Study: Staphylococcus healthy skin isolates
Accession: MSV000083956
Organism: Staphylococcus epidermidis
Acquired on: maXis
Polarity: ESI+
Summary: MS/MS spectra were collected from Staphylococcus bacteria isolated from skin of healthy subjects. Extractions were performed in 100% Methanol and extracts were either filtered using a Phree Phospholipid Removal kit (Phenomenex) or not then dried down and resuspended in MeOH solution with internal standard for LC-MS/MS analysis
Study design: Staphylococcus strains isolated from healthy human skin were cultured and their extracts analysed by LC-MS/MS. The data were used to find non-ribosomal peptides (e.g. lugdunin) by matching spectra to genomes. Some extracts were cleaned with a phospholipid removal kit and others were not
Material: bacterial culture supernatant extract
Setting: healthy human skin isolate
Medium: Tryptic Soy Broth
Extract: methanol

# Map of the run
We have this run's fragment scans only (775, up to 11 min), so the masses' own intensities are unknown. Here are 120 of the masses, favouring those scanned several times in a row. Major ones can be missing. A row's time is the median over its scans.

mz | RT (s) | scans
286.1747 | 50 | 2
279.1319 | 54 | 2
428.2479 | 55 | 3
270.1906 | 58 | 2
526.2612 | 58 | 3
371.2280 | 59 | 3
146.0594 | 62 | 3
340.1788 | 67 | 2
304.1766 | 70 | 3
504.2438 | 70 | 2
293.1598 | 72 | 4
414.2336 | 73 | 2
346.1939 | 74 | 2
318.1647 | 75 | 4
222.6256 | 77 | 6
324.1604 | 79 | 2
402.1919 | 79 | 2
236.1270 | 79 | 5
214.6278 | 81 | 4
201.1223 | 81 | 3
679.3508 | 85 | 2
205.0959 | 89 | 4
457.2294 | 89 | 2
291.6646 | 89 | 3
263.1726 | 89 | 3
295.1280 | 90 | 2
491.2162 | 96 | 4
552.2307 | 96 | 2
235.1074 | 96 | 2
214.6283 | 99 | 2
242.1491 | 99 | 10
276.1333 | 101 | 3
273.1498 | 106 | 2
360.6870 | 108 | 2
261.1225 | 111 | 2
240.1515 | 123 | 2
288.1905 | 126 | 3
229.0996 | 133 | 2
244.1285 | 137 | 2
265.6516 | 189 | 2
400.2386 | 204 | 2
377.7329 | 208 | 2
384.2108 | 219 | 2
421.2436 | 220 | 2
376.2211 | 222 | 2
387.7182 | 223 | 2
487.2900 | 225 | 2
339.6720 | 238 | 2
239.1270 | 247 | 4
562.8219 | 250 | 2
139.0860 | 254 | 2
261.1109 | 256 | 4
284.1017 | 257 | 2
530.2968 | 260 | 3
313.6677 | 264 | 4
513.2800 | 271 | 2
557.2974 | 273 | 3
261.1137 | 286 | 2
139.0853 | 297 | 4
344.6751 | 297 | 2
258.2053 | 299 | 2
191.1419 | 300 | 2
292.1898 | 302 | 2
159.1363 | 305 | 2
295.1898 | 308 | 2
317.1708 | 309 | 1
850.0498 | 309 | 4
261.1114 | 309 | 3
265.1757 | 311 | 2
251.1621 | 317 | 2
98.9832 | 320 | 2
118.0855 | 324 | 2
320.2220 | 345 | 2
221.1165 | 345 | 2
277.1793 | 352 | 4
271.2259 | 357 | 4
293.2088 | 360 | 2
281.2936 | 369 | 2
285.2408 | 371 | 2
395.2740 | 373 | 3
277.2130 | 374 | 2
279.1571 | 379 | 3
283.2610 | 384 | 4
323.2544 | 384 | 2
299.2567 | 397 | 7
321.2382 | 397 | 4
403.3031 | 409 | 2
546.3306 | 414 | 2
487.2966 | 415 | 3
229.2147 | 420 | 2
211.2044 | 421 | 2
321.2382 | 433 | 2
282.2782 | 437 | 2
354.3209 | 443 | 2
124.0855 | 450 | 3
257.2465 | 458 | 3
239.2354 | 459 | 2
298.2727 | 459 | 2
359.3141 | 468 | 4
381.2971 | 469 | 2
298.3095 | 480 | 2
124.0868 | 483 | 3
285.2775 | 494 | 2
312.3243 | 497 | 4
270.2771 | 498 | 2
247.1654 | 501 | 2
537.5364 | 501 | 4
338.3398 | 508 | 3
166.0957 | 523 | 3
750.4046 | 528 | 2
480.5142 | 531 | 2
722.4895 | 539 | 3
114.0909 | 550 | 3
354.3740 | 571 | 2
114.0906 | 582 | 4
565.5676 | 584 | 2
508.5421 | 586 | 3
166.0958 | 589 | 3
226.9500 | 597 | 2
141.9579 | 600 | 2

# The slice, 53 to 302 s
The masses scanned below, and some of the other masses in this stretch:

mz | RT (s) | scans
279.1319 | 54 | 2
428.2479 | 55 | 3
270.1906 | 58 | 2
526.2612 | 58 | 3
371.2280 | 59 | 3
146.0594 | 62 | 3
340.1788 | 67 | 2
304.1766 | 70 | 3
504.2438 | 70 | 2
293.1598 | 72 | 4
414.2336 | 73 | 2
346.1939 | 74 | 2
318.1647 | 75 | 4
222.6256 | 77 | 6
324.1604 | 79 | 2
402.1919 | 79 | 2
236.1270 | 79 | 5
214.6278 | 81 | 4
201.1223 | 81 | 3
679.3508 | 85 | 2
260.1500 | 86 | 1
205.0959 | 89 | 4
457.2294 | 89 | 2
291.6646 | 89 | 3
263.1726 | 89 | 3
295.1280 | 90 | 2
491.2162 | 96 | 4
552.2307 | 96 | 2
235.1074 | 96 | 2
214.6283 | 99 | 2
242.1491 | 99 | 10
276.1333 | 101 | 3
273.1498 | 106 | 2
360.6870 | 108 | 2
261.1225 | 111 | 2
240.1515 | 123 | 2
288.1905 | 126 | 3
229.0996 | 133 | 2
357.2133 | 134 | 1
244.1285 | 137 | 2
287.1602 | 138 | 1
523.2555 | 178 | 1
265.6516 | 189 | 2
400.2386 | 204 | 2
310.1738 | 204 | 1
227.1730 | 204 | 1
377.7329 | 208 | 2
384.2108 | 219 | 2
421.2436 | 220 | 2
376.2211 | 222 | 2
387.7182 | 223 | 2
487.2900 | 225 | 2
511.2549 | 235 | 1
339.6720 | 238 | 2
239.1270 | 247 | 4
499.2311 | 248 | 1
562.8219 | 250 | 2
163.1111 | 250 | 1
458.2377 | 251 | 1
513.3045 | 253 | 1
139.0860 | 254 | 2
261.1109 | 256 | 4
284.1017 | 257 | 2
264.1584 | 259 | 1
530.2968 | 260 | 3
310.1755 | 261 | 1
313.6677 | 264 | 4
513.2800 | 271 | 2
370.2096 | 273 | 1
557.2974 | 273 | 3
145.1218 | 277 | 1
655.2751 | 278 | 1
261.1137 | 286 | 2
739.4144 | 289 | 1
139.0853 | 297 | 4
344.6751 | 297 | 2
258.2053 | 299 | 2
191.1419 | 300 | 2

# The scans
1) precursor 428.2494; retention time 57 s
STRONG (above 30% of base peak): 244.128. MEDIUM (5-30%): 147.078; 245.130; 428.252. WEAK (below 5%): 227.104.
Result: Ion C19H34N5O6+, likely [M+H]+ of C19H33N5O6; structure open. Likely class: Polypeptides.
Assigned peaks: 227.104 = C10H15N2O4+; 244.128 = C10H18N3O4+; 428.252 = precursor
Chance of each structure for C19H33N5O6 [M+H]+: CCC(C)C(NC(=O)C(C)N)C(=O)N1CCCC1C(=O)NC(CCC(N)=O)C(=O)O (in silico), p=14%; CC(C)CC(NC(=O)C(C)N)C(=O)N1CCCC1C(=O)NC(CCC(N)=O)C(=O)O (in silico), p=9%; not listed, p=77%

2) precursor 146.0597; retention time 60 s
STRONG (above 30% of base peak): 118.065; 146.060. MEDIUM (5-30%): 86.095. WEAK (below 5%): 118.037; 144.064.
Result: Composition C9H8NO+; not identified further.
Assigned peaks: 118.065 = C8H8N+; 146.060 = precursor

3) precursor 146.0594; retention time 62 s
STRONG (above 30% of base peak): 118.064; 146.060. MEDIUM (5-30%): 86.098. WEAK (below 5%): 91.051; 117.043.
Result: Composition C9H8NO+; not identified further. Likely class: Indoles and derivatives.
Assigned peaks: 118.064 = C8H8N+; 146.060 = precursor

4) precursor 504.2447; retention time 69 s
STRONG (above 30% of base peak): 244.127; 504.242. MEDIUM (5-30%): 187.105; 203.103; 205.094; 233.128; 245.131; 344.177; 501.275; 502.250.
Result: Ion C24H34N5O7+, likely [M+H]+ of C24H33N5O7; structure open.
Assigned peaks: 203.103 = C8H15N2O4+; 233.128 = C13H17N2O2+; 504.242 = precursor
Chance of each structure for C24H33N5O7 [M+H]+: NC(=O)CCC(NC(=O)C1CCCN1C(=O)C(Cc1ccc(O)cc1)NC(=O)C1CCCN1)C(=O)O (in silico), p=16%; NC(=O)CCC(NC(=O)C1CCCN1C(=O)C1CCCN1C(=O)C(N)Cc1ccc(O)cc1)C(=O)O (in silico), p=3%; not listed, p=81%

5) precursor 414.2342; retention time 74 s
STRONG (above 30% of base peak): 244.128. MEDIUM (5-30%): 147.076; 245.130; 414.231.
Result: Ion C18H32N5O6+, likely [M+H]+ of C18H31N5O6; structure open. Likely class: Polypeptides.
Assigned peaks: 147.076 = C5H11N2O3+; 244.128 = C10H18N3O4+; 414.231 = precursor
Chance of each structure for C18H31N5O6 [M+H]+: CC(N)C(=O)NC(C(=O)N1CCCC1C(=O)NC(CCC(N)=O)C(=O)O)C(C)C (in silico), p=6%; CCC(C)C(NC(=O)CN)C(=O)N1CCCC1C(=O)NC(CCC(N)=O)C(=O)O (in silico), p=6%; CC(C)CC(NC(=O)CN)C(=O)N1CCCC1C(=O)NC(CCC(N)=O)C(=O)O (in silico), p=4%; not listed, p=84%

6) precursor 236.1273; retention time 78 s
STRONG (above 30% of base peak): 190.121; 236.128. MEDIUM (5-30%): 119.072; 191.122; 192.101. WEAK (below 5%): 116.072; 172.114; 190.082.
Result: Ion C13H18NO3+, likely [M+H]+ of C13H17NO3; structure open.
Assigned peaks: 116.072 = C5H10NO2+; 119.072 = C5H11O3+; 190.121 = C12H16NO+; 192.101 = C11H14NO2+; 236.128 = precursor
Chance of each structure for C13H17NO3 [M+H]+: CC(=O)C(C)NC(Cc1ccccc1)C(=O)O (in silico), p=11%; not listed, p=89%

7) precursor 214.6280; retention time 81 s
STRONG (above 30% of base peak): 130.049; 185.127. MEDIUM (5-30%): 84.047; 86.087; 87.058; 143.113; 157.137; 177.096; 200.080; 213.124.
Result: Unassigned.

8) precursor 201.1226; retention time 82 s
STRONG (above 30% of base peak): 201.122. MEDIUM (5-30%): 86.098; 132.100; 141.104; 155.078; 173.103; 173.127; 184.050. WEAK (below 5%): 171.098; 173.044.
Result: Composition C9H17N2O3+; not identified further. This scan alone may not settle the call.

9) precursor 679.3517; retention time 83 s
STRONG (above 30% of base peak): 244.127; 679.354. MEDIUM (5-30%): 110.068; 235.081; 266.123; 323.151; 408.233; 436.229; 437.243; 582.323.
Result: Tentative composition C29H47N10O9+.
Assigned peaks: 582.323 = C26H44N7O8+; 679.354 = precursor
Chance of each structure for C29H46N10O9 [M+H]+: CC(C)CC(NC(=O)CNC(=O)C(CCC(N)=O)NC(=O)C(N)Cc1cnc[nH]1)C(=O)N1CCCC1C(=O)NC(CCC(N)=O)C(=O)O, p=38%; not listed, p=62%

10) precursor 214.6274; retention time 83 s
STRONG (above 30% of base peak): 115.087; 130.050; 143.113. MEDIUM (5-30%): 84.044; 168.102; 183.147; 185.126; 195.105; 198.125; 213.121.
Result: No confident match or formula.

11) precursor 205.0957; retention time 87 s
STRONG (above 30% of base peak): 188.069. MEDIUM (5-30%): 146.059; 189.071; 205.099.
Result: Putatively Tryptophan (C11H12N2O2, [M+H]+): NC(Cc1c[nH]c2ccccc12)C(=O)O The isomer O=C(O)CNCc1c[nH]c2ccccc12 fits about as well. Belongs to Organoheterocyclic compounds > Indoles and derivatives.
Assigned peaks: 146.059 = C9H8NO+; 188.069 = C11H10NO2+; 205.099 = precursor

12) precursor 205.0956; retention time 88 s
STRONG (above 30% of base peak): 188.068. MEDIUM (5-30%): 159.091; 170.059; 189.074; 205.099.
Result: [M+H]+ of C11H12N2O2, probably Tryptophan, NC(Cc1c[nH]c2ccccc12)C(=O)O. Likely class: Indoles and derivatives.
Assigned peaks: 159.091 = C10H11N2+ tryptophan immonium; 170.059 = C11H8NO+; 188.068 = C11H10NO2+; 205.099 = precursor
Chance of each structure for C11H12N2O2 [M+H]+: Tryptophan, NC(Cc1c[nH]c2ccccc12)C(=O)O, p=76%; not listed, p=24%

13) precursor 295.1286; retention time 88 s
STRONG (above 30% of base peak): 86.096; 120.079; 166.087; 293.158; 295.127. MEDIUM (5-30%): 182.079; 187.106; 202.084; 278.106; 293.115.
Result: [M+H]+ of C14H18N2O5; best candidate, uncertain: Glutamylphenylalanine, NC(CCC(=O)NC(Cc1ccccc1)C(=O)O)C(=O)O. Likely class: Carboxylic acids and derivatives.
Assigned peaks: 86.096 = C5H12N+; 120.079 = C8H10N+; 166.087 = C9H12NO2+; 182.079 = C9H12NO3+; 187.106 = C8H15N2O3+; 202.084 = C12H12NO2+; 295.127 = precursor
Chance of each structure for C14H18N2O5 [M+H]+: Glutamylphenylalanine, NC(CCC(=O)NC(Cc1ccccc1)C(=O)O)C(=O)O, p=58%; not listed, p=42%

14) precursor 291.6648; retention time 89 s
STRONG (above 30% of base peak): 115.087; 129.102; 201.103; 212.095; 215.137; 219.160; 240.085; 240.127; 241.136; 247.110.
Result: Unassigned.

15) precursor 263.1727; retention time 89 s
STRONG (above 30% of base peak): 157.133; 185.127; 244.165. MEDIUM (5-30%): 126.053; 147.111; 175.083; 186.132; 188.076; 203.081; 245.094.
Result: Mass differences fit C6H6 to 185.127. By mass alone: 147.111 C6H15N2O2+.

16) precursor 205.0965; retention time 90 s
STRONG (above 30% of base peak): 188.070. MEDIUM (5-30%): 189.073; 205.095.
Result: [M+H]+ of C11H12N2O2; best candidate, uncertain: Tryptophan, NC(Cc1c[nH]c2ccccc12)C(=O)O. Likely class: Indoles and derivatives. This scan alone may not settle the call.
Assigned peaks: 188.070 = C11H10NO2+; 205.095 = precursor
Chance of each structure for C11H12N2O2 [M+H]+: Tryptophan, NC(Cc1c[nH]c2ccccc12)C(=O)O, p=70%; 2-(1H-indol-3-ylmethylamino)acetic acid, O=C(O)CNCc1c[nH]c2ccccc12, p=4%; not listed, p=26%

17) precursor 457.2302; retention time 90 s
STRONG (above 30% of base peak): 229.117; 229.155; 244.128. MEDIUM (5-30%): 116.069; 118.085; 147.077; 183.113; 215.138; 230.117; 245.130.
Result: Tentative composition C20H33N4O8+. Another ion of the same compound would help confirm this.
Assigned peaks: 118.085 = C5H12NO2+; 147.077 = C5H11N2O3+; 183.113 = C9H15N2O2+; 215.138 = C10H19N2O3+; 229.117 = C10H17N2O4+; 229.155 = C11H21N2O3+; 230.117 = C14H16NO2+; 244.128 = C10H18N3O4+

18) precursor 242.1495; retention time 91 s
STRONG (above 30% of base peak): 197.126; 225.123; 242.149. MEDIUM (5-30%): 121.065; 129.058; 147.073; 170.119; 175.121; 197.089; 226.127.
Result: Tentative composition C11H20N3O3+. This scan alone may not settle the call.
Assigned peaks: 121.065 = C8H9O+; 170.119 = C9H16NO2+; 225.123 = C11H17N2O3+; 242.149 = precursor

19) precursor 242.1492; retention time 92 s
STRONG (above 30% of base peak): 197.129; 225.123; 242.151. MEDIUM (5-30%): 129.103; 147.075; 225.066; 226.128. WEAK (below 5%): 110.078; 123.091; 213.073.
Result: Tentatively CC(C)CC1NC(=O)C(CCC(N)=O)NC1=O or a related isomer (C11H19N3O3, [M+H]+). Likely class: Carboxylic acids and derivatives.
Assigned peaks: 123.091 = C7H11N2+; 129.103 = C6H13N2O+; 147.075 = C5H11N2O3+; 197.129 = C10H17N2O2+; 225.123 = C11H17N2O3+; 242.151 = precursor

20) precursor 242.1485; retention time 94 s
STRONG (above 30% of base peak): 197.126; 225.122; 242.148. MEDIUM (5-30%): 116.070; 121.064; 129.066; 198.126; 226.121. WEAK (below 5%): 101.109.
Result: Tentatively CC(C)CC1NC(=O)C(CCC(N)=O)NC1=O or a related isomer (C11H19N3O3, [M+H]+). Likely class: Carboxylic acids and derivatives.
Assigned peaks: 116.070 = C5H10NO2+; 121.064 = C8H9O+; 129.066 = C5H9N2O2+; 225.122 = C11H17N2O3+; 226.121 = C10H16N3O3+; 242.148 = precursor

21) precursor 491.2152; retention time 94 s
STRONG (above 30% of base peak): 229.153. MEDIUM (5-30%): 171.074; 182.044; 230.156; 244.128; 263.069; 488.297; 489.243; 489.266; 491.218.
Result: Ion C20H35N4O8S+, likely [M+H]+ of C20H34N4O8S; structure open. Likely class: Polypeptides.
Assigned peaks: 171.074 = C7H11N2O3+; 182.044 = C8H8NO4+; 229.153 = C11H21N2O3+; 244.128 = C10H18N3O4+; 491.218 = precursor
Chance of each structure for C20H34N4O8S [M+H]+: CC(C)CC(NC(=O)C1CCCN1C(=O)C(CC(=O)O)NC(=O)C(N)CCS(C)=O)C(=O)O (in silico), p=6%; CCC(C)C(NC(=O)C1CCCN1C(=O)C(CCS(C)=O)NC(=O)C(N)CC(=O)O)C(=O)O (in silico), p=5%; not listed, p=89%

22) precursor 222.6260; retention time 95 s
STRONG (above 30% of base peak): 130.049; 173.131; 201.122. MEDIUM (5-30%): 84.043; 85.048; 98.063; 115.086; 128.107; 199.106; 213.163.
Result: Not annotated.

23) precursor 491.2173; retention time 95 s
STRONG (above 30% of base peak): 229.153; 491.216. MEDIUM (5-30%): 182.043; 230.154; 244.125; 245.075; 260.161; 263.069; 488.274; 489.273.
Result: Ion C20H35N4O8S+, likely [M+H]+ of C20H34N4O8S; structure open. Likely class: Polypeptides.
Assigned peaks: 229.153 = C11H21N2O3+; 260.161 = C11H22N3O4+; 491.216 = precursor
Chance of each structure for C20H34N4O8S [M+H]+: CC(C)CC(NC(=O)C1CCCN1C(=O)C(CC(=O)O)NC(=O)C(N)CCS(C)=O)C(=O)O (in silico), p=6%; CCC(C)C(NC(=O)C1CCCN1C(=O)C(CCS(C)=O)NC(=O)C(N)CC(=O)O)C(=O)O (in silico), p=5%; not listed, p=89%

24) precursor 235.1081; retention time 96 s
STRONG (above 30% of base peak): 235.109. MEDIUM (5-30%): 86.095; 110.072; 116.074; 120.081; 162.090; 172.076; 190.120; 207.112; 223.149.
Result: Tentative composition C12H15N2O3+.

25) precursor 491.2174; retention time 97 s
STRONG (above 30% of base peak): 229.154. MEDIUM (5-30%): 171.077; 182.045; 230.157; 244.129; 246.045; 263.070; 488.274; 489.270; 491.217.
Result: Ion C20H35N4O8S+, likely [M+H]+ of C20H34N4O8S; structure open. Likely class: Polypeptides.
Assigned peaks: 171.077 = C7H11N2O3+; 182.045 = C8H8NO4+; 229.154 = C11H21N2O3+; 244.129 = C10H18N3O4+; 491.217 = precursor
Chance of each structure for C20H34N4O8S [M+H]+: CC(C)CC(NC(=O)C1CCCN1C(=O)C(CC(=O)O)NC(=O)C(N)CCS(C)=O)C(=O)O (in silico), p=6%; CCC(C)C(NC(=O)C1CCCN1C(=O)C(CCS(C)=O)NC(=O)C(N)CC(=O)O)C(=O)O (in silico), p=5%; not listed, p=89%

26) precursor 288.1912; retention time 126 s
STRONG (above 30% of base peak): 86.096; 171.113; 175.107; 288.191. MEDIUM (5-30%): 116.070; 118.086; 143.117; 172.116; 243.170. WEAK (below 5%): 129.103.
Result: Ion C13H26N3O4+, likely [M+H]+ of C13H25N3O4; structure open.
Assigned peaks: 86.096 = C5H12N+; 116.070 = C5H10NO2+; 118.086 = C5H12NO2+; 129.103 = C6H13N2O+; 143.117 = C7H15N2O+; 171.113 = C8H15N2O2+; 175.107 = C7H15N2O3+; 243.170 = C12H23N2O3+; 288.191 = precursor
Chance of each structure for C13H25N3O4 [M+H]+: Ile-Gly-Val, CCC(C)C(N)C(=O)NCC(=O)NC(C(=O)O)C(C)C, p=5%; Leu-Gly-Val, CC(C)CC(N)C(=O)NCC(=O)NC(C(=O)O)C(C)C, p=5%; not listed, p=90%

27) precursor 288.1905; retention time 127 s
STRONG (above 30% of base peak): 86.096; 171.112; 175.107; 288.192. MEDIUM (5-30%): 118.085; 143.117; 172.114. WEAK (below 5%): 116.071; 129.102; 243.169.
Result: Ion C13H26N3O4+, likely [M+H]+ of C13H25N3O4; structure open. Likely class: Polypeptides.
Assigned peaks: 86.096 = C5H12N+; 116.071 = C5H10NO2+; 118.085 = C5H12NO2+; 129.102 = C6H13N2O+; 143.117 = C7H15N2O+; 171.112 = C8H15N2O2+; 175.107 = C7H15N2O3+; 243.169 = C12H23N2O3+; 288.192 = precursor
Chance of each structure for C13H25N3O4 [M+H]+: Leu-Gly-Val, CC(C)CC(N)C(=O)NCC(=O)NC(C(=O)O)C(C)C, p=28%; Ile-Gly-Val, CCC(C)C(N)C(=O)NCC(=O)NC(C(=O)O)C(C)C, p=17%; not listed, p=55%

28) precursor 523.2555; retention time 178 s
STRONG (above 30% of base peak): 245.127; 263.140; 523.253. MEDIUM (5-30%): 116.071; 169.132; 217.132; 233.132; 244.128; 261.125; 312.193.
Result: Tentative composition C28H35N4O6+.
Assigned peaks: 116.071 = C5H10NO2+; 169.132 = C9H17N2O+; 217.132 = C13H17N2O+; 233.132 = C18H17+; 244.128 = C10H18N3O4+; 523.253 = precursor
Chance of each structure for C28H34N4O6 [M+H]+: NC(Cc1ccccc1)C(=O)N1CCCC1C(=O)NC(Cc1ccc(O)cc1)C(=O)N1CCC(O)C1C=O, p=21%; not listed, p=79%

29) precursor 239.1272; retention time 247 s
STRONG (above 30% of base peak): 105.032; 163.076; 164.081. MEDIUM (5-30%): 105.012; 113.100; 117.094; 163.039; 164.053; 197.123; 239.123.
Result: Ion C13H19O4+, likely [M+H]+ of C13H18O4; structure open. Likely class: Benzene and substituted derivatives.
Assigned peaks: 105.032 = C7H5O+; 163.076 = C10H11O2+

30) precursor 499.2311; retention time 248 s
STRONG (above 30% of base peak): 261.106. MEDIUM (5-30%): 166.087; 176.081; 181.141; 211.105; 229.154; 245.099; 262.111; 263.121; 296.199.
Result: Appears at about the same time as scan 29, and together they fit one molecule, C13H18O4, as [M+H]+ there and [2M+Na]+ here. The ion is then C26H36NaO8+.

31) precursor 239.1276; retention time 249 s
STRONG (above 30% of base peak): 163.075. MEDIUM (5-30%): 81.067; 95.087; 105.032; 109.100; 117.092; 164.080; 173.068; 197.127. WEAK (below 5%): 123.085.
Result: Ion C13H19O4+, likely [M+H]+ of C13H18O4; structure open. Likely class: Benzene and substituted derivatives.
Assigned peaks: 95.087 = C7H11+; 105.032 = C7H5O+; 109.100 = C8H13+; 117.092 = C6H13O2+; 163.075 = C10H11O2+

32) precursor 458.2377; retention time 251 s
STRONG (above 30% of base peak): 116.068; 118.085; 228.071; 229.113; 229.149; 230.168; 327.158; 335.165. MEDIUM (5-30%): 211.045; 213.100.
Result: By mass alone: 118.085 C5H12NO2+.

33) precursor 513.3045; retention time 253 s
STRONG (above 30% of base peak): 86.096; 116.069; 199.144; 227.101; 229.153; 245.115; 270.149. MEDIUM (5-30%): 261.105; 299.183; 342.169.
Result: By mass alone: 116.069 C5H10NO2+, 86.096 C5H12N+. Often a marker: 86.096 (leucine or isoleucine immonium); isomers are possible.

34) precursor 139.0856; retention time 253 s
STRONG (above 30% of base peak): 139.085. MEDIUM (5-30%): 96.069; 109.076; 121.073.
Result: Ion C7H11N2O+, likely [M+H]+ of C7H10N2O; structure open.
Assigned peaks: 109.076 = C6H9N2+; 139.085 = precursor
Chance of each structure for C7H10N2O [M+H]+: 2-[methyl(1H-pyrrol-2-yl)amino]acetaldehyde, CN(CC=O)c1ccc[nH]1, p=14%; 4,4a,5,8-tetrahydro-2H-pyrido[2,3-d][1,3]oxazine, C1=CNC2=NCOCC2C1, p=9%; 1-methyl-4-(oxiran-2-ylmethyl)imidazole, Cn1cnc(CC2CO2)c1, p=7%; not listed, p=70%

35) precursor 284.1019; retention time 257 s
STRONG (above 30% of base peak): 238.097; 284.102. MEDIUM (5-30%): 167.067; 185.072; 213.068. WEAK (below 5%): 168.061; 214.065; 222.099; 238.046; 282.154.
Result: Ion C15H14N3O3+, likely [M+H]+ of C15H13N3O3; structure open.
Assigned peaks: 185.072 = C11H9N2O+; 213.068 = C12H9N2O2+; 238.097 = C14H12N3O+; 284.102 = precursor
Chance of each structure for C15H13N3O3 [M+H]+: 2-(9H-pyrido[3,4-b]indole-3-carbonylamino)propanoic acid, CC(NC(=O)c1cc2c(cn1)[nH]c1ccccc12)C(=O)O, p=29%; CC(NC(=O)c1nccc2c1[nH]c1ccccc12)C(=O)O (in silico), p=15%; not listed, p=56%

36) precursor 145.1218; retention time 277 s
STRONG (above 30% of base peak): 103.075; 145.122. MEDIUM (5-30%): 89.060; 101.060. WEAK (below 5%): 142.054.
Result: [M+H]+ of C8H16O2; best candidate, uncertain: Methyl heptanoate, CCCCCCC(=O)OC.
Assigned peaks: 101.060 = C5H9O2+; 103.075 = C5H11O2+; 145.122 = precursor
Chance of each structure for C8H16O2 [M+H]+: Methyl heptanoate, CCCCCCC(=O)OC, p=60%; octanoate, CCCCCCCC(=O)O, p=5%; not listed, p=35%

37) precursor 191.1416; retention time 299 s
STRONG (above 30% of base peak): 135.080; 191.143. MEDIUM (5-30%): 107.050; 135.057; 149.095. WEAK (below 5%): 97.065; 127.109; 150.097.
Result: Composition C13H19O+; not identified further.
Assigned peaks: 97.065 = C6H9O+; 107.050 = C7H7O+; 135.080 = C9H11O+; 149.095 = C10H13O+; 191.143 = precursor

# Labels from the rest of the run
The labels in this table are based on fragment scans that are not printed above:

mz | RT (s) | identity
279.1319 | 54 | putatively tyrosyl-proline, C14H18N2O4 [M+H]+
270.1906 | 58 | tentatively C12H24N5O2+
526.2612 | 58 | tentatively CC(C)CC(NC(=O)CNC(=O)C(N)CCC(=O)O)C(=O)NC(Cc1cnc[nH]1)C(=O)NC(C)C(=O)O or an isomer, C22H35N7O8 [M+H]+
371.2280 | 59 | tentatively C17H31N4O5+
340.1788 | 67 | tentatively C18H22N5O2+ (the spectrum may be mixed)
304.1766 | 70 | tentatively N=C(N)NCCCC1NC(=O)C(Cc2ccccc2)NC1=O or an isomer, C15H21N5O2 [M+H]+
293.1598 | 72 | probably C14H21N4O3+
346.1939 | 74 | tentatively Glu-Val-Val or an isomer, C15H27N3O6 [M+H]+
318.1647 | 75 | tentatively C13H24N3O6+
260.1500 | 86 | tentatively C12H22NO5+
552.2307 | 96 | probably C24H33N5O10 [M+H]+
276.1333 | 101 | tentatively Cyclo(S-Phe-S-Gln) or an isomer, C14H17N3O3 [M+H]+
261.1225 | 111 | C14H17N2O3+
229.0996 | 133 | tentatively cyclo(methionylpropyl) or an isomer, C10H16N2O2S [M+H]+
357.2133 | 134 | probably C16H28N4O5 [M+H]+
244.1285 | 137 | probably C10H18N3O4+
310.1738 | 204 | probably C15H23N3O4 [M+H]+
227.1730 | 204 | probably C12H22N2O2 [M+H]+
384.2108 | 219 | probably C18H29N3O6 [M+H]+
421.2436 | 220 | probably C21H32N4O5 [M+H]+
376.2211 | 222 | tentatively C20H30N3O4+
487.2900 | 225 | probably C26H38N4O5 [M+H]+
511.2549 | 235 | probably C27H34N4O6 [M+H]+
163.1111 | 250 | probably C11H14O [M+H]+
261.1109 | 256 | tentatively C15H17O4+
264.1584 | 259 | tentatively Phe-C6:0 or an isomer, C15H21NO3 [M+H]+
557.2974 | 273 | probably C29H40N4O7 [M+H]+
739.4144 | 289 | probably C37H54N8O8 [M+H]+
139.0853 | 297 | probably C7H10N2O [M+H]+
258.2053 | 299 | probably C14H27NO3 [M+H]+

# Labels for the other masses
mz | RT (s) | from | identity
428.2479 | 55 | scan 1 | probably C19H33N5O6 [M+H]+
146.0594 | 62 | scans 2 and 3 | C9H8NO+
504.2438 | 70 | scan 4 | probably C24H33N5O7 [M+H]+
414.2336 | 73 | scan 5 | probably C18H31N5O6 [M+H]+
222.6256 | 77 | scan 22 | unknown
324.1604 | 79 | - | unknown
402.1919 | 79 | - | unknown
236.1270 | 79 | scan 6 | probably C13H17NO3 [M+H]+
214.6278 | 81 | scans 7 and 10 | unknown
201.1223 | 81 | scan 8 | probably C9H17N2O3+
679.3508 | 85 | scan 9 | tentatively C29H47N10O9+
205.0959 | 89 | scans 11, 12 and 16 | putatively Tryptophan or an isomer, C11H12N2O2 [M+H]+
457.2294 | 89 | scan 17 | tentatively C20H33N4O8+
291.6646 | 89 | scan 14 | unknown
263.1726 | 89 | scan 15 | unknown
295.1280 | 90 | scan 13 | tentatively Glutamylphenylalanine, C14H18N2O5 [M+H]+
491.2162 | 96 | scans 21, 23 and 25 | probably C20H34N4O8S [M+H]+
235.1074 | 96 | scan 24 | tentatively C12H15N2O3+
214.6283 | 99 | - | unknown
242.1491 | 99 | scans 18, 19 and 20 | tentatively CC(C)CC1NC(=O)C(CCC(N)=O)NC1=O or an isomer, C11H19N3O3 [M+H]+
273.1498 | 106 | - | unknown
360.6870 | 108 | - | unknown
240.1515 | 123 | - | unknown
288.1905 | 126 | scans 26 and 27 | probably C13H25N3O4 [M+H]+
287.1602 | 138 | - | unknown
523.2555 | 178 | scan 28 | tentatively C28H35N4O6+
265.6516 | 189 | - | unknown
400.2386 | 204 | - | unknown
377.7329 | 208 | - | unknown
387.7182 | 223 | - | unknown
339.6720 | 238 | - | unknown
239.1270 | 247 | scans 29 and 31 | probably C13H18O4 [M+H]+
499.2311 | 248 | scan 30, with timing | probably [2M+Na]+ of the molecule that gives 239.1270 (C13H18O4)
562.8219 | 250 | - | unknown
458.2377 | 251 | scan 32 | unknown
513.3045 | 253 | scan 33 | unknown
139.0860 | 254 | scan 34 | probably C7H10N2O [M+H]+
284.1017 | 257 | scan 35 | probably C15H13N3O3 [M+H]+
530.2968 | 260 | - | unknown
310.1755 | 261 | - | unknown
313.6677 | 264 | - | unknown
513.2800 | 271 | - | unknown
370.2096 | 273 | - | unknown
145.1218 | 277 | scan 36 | tentatively Methyl heptanoate, C8H16O2 [M+H]+
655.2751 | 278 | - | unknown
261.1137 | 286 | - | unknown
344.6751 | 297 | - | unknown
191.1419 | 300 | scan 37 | C13H19O+

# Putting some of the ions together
- At 247 s, 2 masses probably come from one molecule, C13H18O4: 239.1270 [M+H]+ and 499.2311 [2M+Na]+.